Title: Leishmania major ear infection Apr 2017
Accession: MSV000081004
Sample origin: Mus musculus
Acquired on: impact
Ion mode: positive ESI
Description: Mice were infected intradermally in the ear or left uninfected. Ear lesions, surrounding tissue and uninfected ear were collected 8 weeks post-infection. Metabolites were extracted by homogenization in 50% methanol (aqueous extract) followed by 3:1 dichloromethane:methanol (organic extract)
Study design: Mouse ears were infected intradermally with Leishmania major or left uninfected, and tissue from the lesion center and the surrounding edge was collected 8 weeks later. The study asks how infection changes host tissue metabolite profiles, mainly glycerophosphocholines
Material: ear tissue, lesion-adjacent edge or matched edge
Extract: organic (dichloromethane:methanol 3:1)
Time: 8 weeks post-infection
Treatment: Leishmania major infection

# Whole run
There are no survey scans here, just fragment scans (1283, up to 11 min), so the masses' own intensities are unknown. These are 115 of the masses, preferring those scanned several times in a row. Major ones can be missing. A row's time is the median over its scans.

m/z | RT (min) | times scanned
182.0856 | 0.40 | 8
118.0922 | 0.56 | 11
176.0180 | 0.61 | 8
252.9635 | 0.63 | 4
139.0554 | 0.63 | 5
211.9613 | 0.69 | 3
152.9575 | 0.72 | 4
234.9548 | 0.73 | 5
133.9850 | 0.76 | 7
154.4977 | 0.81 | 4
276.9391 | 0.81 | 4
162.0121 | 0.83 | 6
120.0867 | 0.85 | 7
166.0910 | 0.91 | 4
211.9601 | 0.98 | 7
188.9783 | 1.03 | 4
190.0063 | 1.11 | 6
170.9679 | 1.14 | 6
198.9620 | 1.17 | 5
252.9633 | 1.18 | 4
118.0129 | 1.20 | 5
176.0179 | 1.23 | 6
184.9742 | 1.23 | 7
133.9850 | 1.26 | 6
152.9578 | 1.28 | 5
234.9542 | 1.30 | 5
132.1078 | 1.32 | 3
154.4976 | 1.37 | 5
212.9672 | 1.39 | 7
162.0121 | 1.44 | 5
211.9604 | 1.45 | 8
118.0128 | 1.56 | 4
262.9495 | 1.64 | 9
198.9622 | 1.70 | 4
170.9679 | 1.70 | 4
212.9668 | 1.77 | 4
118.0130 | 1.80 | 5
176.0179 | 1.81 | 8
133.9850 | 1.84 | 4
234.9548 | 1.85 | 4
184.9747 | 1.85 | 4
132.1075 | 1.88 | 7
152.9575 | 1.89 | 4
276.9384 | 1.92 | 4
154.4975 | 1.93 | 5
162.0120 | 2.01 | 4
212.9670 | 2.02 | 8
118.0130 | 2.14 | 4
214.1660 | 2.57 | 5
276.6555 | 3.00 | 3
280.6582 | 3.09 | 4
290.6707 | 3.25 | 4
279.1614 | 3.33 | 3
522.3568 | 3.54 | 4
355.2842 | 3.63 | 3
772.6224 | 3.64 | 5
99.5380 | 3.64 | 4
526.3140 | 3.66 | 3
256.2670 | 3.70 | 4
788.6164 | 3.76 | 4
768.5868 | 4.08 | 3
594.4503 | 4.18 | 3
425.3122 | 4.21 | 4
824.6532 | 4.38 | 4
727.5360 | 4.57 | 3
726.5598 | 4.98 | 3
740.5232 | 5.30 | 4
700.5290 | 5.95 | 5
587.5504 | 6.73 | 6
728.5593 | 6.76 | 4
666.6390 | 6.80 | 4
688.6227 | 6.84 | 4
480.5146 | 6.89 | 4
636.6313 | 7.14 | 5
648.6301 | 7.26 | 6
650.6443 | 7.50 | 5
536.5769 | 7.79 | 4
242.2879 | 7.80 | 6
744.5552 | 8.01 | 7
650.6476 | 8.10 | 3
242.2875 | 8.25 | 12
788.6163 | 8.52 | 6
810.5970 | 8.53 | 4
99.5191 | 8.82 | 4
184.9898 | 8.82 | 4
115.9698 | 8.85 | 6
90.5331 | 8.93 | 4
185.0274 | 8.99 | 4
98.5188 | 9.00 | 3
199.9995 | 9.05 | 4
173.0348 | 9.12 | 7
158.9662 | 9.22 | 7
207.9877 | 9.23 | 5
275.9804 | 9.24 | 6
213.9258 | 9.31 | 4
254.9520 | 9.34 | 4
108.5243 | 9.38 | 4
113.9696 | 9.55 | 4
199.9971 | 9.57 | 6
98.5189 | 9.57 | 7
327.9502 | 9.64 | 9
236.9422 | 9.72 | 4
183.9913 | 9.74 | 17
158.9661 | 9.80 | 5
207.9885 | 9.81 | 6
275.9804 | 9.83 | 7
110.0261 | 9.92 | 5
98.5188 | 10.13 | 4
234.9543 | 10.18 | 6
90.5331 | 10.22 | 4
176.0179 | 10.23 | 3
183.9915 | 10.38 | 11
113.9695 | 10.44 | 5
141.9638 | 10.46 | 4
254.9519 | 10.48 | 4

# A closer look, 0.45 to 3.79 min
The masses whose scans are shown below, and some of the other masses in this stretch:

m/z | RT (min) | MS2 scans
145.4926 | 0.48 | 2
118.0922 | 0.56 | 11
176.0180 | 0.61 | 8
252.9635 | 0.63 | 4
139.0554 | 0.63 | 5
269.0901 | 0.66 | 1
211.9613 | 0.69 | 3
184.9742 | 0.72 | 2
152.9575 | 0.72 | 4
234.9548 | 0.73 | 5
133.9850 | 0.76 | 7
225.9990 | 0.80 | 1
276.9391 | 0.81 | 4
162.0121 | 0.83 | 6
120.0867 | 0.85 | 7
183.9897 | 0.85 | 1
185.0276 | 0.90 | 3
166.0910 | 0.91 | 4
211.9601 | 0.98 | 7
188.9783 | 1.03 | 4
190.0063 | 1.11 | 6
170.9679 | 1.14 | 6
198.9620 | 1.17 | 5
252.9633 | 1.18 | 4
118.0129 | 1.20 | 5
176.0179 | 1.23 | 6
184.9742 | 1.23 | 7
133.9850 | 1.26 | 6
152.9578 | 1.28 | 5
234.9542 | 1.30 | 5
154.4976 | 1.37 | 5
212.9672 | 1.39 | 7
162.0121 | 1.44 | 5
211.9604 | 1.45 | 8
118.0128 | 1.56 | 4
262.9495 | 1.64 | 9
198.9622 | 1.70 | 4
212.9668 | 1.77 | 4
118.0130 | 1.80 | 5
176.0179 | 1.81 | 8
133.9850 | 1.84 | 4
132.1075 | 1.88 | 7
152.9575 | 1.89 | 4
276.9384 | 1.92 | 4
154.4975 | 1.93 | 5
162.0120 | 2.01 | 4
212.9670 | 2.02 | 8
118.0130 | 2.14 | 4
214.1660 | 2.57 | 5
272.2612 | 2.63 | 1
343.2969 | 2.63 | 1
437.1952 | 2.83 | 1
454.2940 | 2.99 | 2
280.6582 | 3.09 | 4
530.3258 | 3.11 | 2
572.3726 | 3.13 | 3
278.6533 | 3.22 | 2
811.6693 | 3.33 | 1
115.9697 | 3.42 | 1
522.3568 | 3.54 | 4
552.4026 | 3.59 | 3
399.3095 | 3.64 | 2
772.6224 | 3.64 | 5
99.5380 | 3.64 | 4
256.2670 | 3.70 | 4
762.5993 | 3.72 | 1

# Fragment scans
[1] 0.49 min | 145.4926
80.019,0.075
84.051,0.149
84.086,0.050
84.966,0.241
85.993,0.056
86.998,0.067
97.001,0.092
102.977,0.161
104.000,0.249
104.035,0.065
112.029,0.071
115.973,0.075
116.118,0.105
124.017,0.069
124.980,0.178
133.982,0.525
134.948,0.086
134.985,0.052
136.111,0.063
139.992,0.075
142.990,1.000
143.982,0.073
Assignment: No confident formula. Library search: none.

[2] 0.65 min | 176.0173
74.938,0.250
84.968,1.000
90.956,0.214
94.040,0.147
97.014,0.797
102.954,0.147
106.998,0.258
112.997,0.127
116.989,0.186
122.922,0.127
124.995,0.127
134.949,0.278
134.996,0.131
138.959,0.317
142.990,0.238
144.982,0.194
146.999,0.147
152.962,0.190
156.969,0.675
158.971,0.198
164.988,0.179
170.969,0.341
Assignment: No confident formula. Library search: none.

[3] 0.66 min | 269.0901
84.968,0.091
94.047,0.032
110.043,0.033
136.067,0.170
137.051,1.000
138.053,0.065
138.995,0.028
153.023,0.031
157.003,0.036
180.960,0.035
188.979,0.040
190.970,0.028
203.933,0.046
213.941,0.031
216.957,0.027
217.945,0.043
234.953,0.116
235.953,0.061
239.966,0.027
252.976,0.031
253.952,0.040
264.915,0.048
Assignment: Tentative composition C10H13N4O5+. A better scan would help confirm this. Some main peaks are unassigned, so the spectrum may be mixed.

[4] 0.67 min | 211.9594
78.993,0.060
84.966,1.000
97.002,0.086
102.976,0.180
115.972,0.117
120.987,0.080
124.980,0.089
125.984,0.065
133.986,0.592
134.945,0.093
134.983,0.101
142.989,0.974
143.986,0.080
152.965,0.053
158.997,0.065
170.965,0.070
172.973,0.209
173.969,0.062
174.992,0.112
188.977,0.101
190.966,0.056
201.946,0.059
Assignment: Reads as inorganic or metal-containing ion.

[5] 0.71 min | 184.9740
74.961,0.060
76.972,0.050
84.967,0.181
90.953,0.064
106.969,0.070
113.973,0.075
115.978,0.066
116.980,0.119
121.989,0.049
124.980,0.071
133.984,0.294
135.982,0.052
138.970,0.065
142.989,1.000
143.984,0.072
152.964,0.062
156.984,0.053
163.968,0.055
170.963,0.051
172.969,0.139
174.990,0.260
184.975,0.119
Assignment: Reads as inorganic or metal-containing ion.

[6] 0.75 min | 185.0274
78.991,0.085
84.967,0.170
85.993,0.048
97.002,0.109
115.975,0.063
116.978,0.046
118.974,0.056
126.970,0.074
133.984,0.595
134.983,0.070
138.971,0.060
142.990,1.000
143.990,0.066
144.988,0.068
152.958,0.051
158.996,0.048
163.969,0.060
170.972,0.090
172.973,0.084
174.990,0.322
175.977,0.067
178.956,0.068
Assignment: Reads as inorganic or metal-containing ion.

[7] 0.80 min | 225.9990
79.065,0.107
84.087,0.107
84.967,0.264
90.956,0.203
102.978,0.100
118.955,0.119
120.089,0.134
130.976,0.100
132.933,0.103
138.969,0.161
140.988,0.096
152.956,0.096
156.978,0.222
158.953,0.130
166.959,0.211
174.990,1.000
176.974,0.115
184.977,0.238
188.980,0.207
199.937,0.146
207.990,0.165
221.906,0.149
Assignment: Losses from the precursor: H2O to 207.990. Tentative formulas, best first: C9H8NO2S2+, score 0.22. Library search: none.

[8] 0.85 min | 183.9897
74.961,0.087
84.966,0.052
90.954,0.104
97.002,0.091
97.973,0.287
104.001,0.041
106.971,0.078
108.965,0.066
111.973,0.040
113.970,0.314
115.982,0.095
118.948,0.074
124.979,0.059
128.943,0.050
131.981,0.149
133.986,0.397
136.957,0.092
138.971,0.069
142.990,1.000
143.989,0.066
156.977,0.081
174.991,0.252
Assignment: Reads as inorganic or metal-containing ion.

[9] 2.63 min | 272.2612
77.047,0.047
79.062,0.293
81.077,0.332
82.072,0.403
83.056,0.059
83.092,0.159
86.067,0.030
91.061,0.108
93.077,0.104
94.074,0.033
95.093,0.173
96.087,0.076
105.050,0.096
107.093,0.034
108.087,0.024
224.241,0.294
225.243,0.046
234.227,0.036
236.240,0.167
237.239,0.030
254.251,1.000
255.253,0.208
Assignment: Losses from the precursor: H2O to 254.251, 2 H2O to 236.240. No confident formula. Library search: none.

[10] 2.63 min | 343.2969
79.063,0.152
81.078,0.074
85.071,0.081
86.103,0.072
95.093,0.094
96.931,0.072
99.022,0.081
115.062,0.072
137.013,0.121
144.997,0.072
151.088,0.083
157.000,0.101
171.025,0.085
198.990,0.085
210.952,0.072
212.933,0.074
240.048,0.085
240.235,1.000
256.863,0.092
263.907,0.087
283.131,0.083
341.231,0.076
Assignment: Tentative composition C19H39N2O3+.
Annotated peaks: 151.088: C8H11N2O+ | 240.235: C15H30NO+

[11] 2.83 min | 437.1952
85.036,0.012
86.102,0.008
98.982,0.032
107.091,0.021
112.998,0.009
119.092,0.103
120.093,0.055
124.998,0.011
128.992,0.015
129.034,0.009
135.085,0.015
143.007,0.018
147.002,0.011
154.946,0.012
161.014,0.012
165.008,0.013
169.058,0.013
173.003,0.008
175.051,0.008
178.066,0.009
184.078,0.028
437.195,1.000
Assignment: Tentative composition C24H30NaO6+. Another ion of the same compound would help confirm this.

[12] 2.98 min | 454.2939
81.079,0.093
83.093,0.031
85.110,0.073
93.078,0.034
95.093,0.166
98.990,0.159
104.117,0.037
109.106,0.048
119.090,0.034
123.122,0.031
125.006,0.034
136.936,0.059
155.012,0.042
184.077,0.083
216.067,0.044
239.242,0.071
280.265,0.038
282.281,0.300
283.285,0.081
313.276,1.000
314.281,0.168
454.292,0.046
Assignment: Composition C21H45NO7P+; not identified further. Class: Glycerophospholipids. A better scan would help confirm this.
Annotated peaks: 184.077: C12H10NO+ | 282.281: C18H36NO+ | 313.276: C19H37O3+ | 454.292: C21H45NO7P+ precursor

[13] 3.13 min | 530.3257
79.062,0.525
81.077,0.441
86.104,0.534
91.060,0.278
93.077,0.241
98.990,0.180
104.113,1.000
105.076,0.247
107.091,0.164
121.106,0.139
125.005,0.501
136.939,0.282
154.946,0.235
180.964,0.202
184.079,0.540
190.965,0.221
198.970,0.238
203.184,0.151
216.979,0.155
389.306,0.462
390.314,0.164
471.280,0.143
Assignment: Fragments are those of a lysophosphatidylethanolamine. Mass fits LPE 22:4, C27H48NO7P, as [M+H]+. Double-bond position and branching are not determined.
Annotated peaks: 389.306: C25H41O3+ | 390.314: C21H45NO3P+

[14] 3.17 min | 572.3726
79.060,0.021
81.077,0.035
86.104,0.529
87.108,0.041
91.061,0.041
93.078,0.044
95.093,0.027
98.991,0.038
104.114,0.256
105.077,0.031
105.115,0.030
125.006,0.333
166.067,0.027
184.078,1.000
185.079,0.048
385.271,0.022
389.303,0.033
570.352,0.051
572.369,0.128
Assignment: Ion C30H55NO7P+, likely [M+H]+ of C30H54NO7P; structure open.

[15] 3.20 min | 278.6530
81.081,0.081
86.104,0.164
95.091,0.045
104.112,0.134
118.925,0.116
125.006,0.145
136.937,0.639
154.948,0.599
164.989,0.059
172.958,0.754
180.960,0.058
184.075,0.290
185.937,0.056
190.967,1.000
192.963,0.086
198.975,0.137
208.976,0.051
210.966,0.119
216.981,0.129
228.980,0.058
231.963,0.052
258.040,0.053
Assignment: Reads as inorganic or metal-containing ion.

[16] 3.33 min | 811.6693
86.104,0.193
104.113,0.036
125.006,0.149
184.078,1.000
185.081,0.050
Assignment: Ion C47H92N2O6P+, likely [M+H]+ of C47H91N2O6P; structure open.
Annotated peaks: 184.078: C12H10NO+

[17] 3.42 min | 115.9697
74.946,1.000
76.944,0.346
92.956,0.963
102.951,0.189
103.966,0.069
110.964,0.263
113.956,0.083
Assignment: Reads as inorganic or metal-containing ion.

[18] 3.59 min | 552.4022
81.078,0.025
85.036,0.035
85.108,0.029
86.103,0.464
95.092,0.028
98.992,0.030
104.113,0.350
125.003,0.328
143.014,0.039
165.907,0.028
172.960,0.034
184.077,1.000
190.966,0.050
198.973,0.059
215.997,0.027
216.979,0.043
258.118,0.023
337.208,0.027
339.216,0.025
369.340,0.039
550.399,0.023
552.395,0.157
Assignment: Probably PC O-20:0, C28H58NO7P, as [M+H]+.
Annotated peaks: 184.077: C12H10NO+

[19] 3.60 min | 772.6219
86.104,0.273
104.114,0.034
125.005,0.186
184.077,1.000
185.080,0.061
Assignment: [M+H]+ of PC O-36:2, C44H86NO7P.
Annotated peaks: 184.077: C12H10NO+

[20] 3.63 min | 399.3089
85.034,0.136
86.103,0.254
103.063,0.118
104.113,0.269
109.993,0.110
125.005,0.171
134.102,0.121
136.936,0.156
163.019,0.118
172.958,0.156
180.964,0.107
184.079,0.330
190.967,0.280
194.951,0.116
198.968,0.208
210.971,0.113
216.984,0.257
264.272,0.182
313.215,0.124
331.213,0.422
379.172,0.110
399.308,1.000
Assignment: No confident formula. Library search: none.

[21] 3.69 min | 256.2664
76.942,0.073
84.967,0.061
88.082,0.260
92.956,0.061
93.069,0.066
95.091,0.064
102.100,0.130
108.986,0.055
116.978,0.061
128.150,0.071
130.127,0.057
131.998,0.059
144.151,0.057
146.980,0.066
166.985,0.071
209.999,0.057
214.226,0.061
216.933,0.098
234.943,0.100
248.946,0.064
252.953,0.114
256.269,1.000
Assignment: No confident formula. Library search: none.

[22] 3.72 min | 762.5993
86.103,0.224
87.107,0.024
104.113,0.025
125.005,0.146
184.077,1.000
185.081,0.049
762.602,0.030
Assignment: Ion C42H85NO8P+, likely [M+H]+ of C42H84NO8P; structure open.
Annotated peaks: 184.077: C12H10NO+ | 762.602: C42H85NO8P+ precursor

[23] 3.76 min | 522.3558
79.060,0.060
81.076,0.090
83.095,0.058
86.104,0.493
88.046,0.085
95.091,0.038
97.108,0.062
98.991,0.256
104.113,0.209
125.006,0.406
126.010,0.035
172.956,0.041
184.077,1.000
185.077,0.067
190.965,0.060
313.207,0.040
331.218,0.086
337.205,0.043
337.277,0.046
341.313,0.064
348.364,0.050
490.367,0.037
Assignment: Composition C26H53NO7P+; not identified further. Some main peaks are unassigned, so the spectrum may be mixed.

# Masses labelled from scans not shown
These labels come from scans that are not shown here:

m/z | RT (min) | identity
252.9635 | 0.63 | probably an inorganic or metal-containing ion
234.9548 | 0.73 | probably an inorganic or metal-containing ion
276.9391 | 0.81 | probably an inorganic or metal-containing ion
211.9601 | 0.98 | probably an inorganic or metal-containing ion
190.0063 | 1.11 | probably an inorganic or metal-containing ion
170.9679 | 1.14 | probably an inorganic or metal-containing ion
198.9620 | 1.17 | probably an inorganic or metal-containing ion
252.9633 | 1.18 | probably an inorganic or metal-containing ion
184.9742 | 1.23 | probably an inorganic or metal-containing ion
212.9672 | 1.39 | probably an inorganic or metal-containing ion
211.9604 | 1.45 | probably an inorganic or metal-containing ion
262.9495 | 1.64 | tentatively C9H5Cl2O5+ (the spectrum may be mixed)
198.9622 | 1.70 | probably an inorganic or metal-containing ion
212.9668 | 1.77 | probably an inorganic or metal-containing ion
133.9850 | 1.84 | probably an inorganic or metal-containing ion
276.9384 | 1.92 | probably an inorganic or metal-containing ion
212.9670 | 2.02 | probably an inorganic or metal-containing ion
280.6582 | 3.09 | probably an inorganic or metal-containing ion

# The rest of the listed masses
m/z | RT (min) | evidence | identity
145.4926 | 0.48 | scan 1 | not assigned
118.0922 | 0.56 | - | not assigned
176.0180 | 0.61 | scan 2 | not assigned
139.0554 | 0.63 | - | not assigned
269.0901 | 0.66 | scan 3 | tentatively C10H13N4O5+ (the spectrum may be mixed)
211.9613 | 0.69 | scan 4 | probably an inorganic or metal-containing ion
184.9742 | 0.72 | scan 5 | probably an inorganic or metal-containing ion
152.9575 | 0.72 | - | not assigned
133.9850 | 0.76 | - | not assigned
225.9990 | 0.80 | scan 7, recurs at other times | not assigned (perhaps background, or a peak's tail)
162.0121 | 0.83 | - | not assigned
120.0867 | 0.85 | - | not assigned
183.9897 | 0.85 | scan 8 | probably an inorganic or metal-containing ion
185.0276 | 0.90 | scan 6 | probably an inorganic or metal-containing ion
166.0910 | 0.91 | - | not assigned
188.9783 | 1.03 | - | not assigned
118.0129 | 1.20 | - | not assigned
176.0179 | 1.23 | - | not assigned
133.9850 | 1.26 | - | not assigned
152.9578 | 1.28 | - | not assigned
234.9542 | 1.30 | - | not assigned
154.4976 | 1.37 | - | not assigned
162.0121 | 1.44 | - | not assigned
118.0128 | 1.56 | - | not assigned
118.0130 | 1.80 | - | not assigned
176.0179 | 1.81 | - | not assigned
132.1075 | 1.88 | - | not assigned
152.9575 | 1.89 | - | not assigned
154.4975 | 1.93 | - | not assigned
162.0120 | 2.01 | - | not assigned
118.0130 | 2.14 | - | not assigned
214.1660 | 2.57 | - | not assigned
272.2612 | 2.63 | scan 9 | not assigned
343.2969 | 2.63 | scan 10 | tentatively C19H39N2O3+
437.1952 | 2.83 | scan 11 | tentatively C24H30NaO6+
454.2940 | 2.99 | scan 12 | probably C21H45NO7P+
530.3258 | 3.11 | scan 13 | LPE 22:4, C27H48NO7P [M+H]+
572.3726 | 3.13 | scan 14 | probably C30H54NO7P [M+H]+
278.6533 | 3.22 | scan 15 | probably an inorganic or metal-containing ion
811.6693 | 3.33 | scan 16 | probably C47H91N2O6P [M+H]+
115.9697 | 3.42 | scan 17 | probably an inorganic or metal-containing ion
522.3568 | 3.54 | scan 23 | probably C26H53NO7P+ (the spectrum may be mixed)
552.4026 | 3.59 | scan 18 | likely PC O-20:0, C28H58NO7P [M+H]+
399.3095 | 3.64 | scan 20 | not assigned
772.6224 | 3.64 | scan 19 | PC O-36:2, C44H86NO7P [M+H]+
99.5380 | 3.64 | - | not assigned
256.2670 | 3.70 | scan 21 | not assigned
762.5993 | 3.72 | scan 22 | probably C42H84NO8P [M+H]+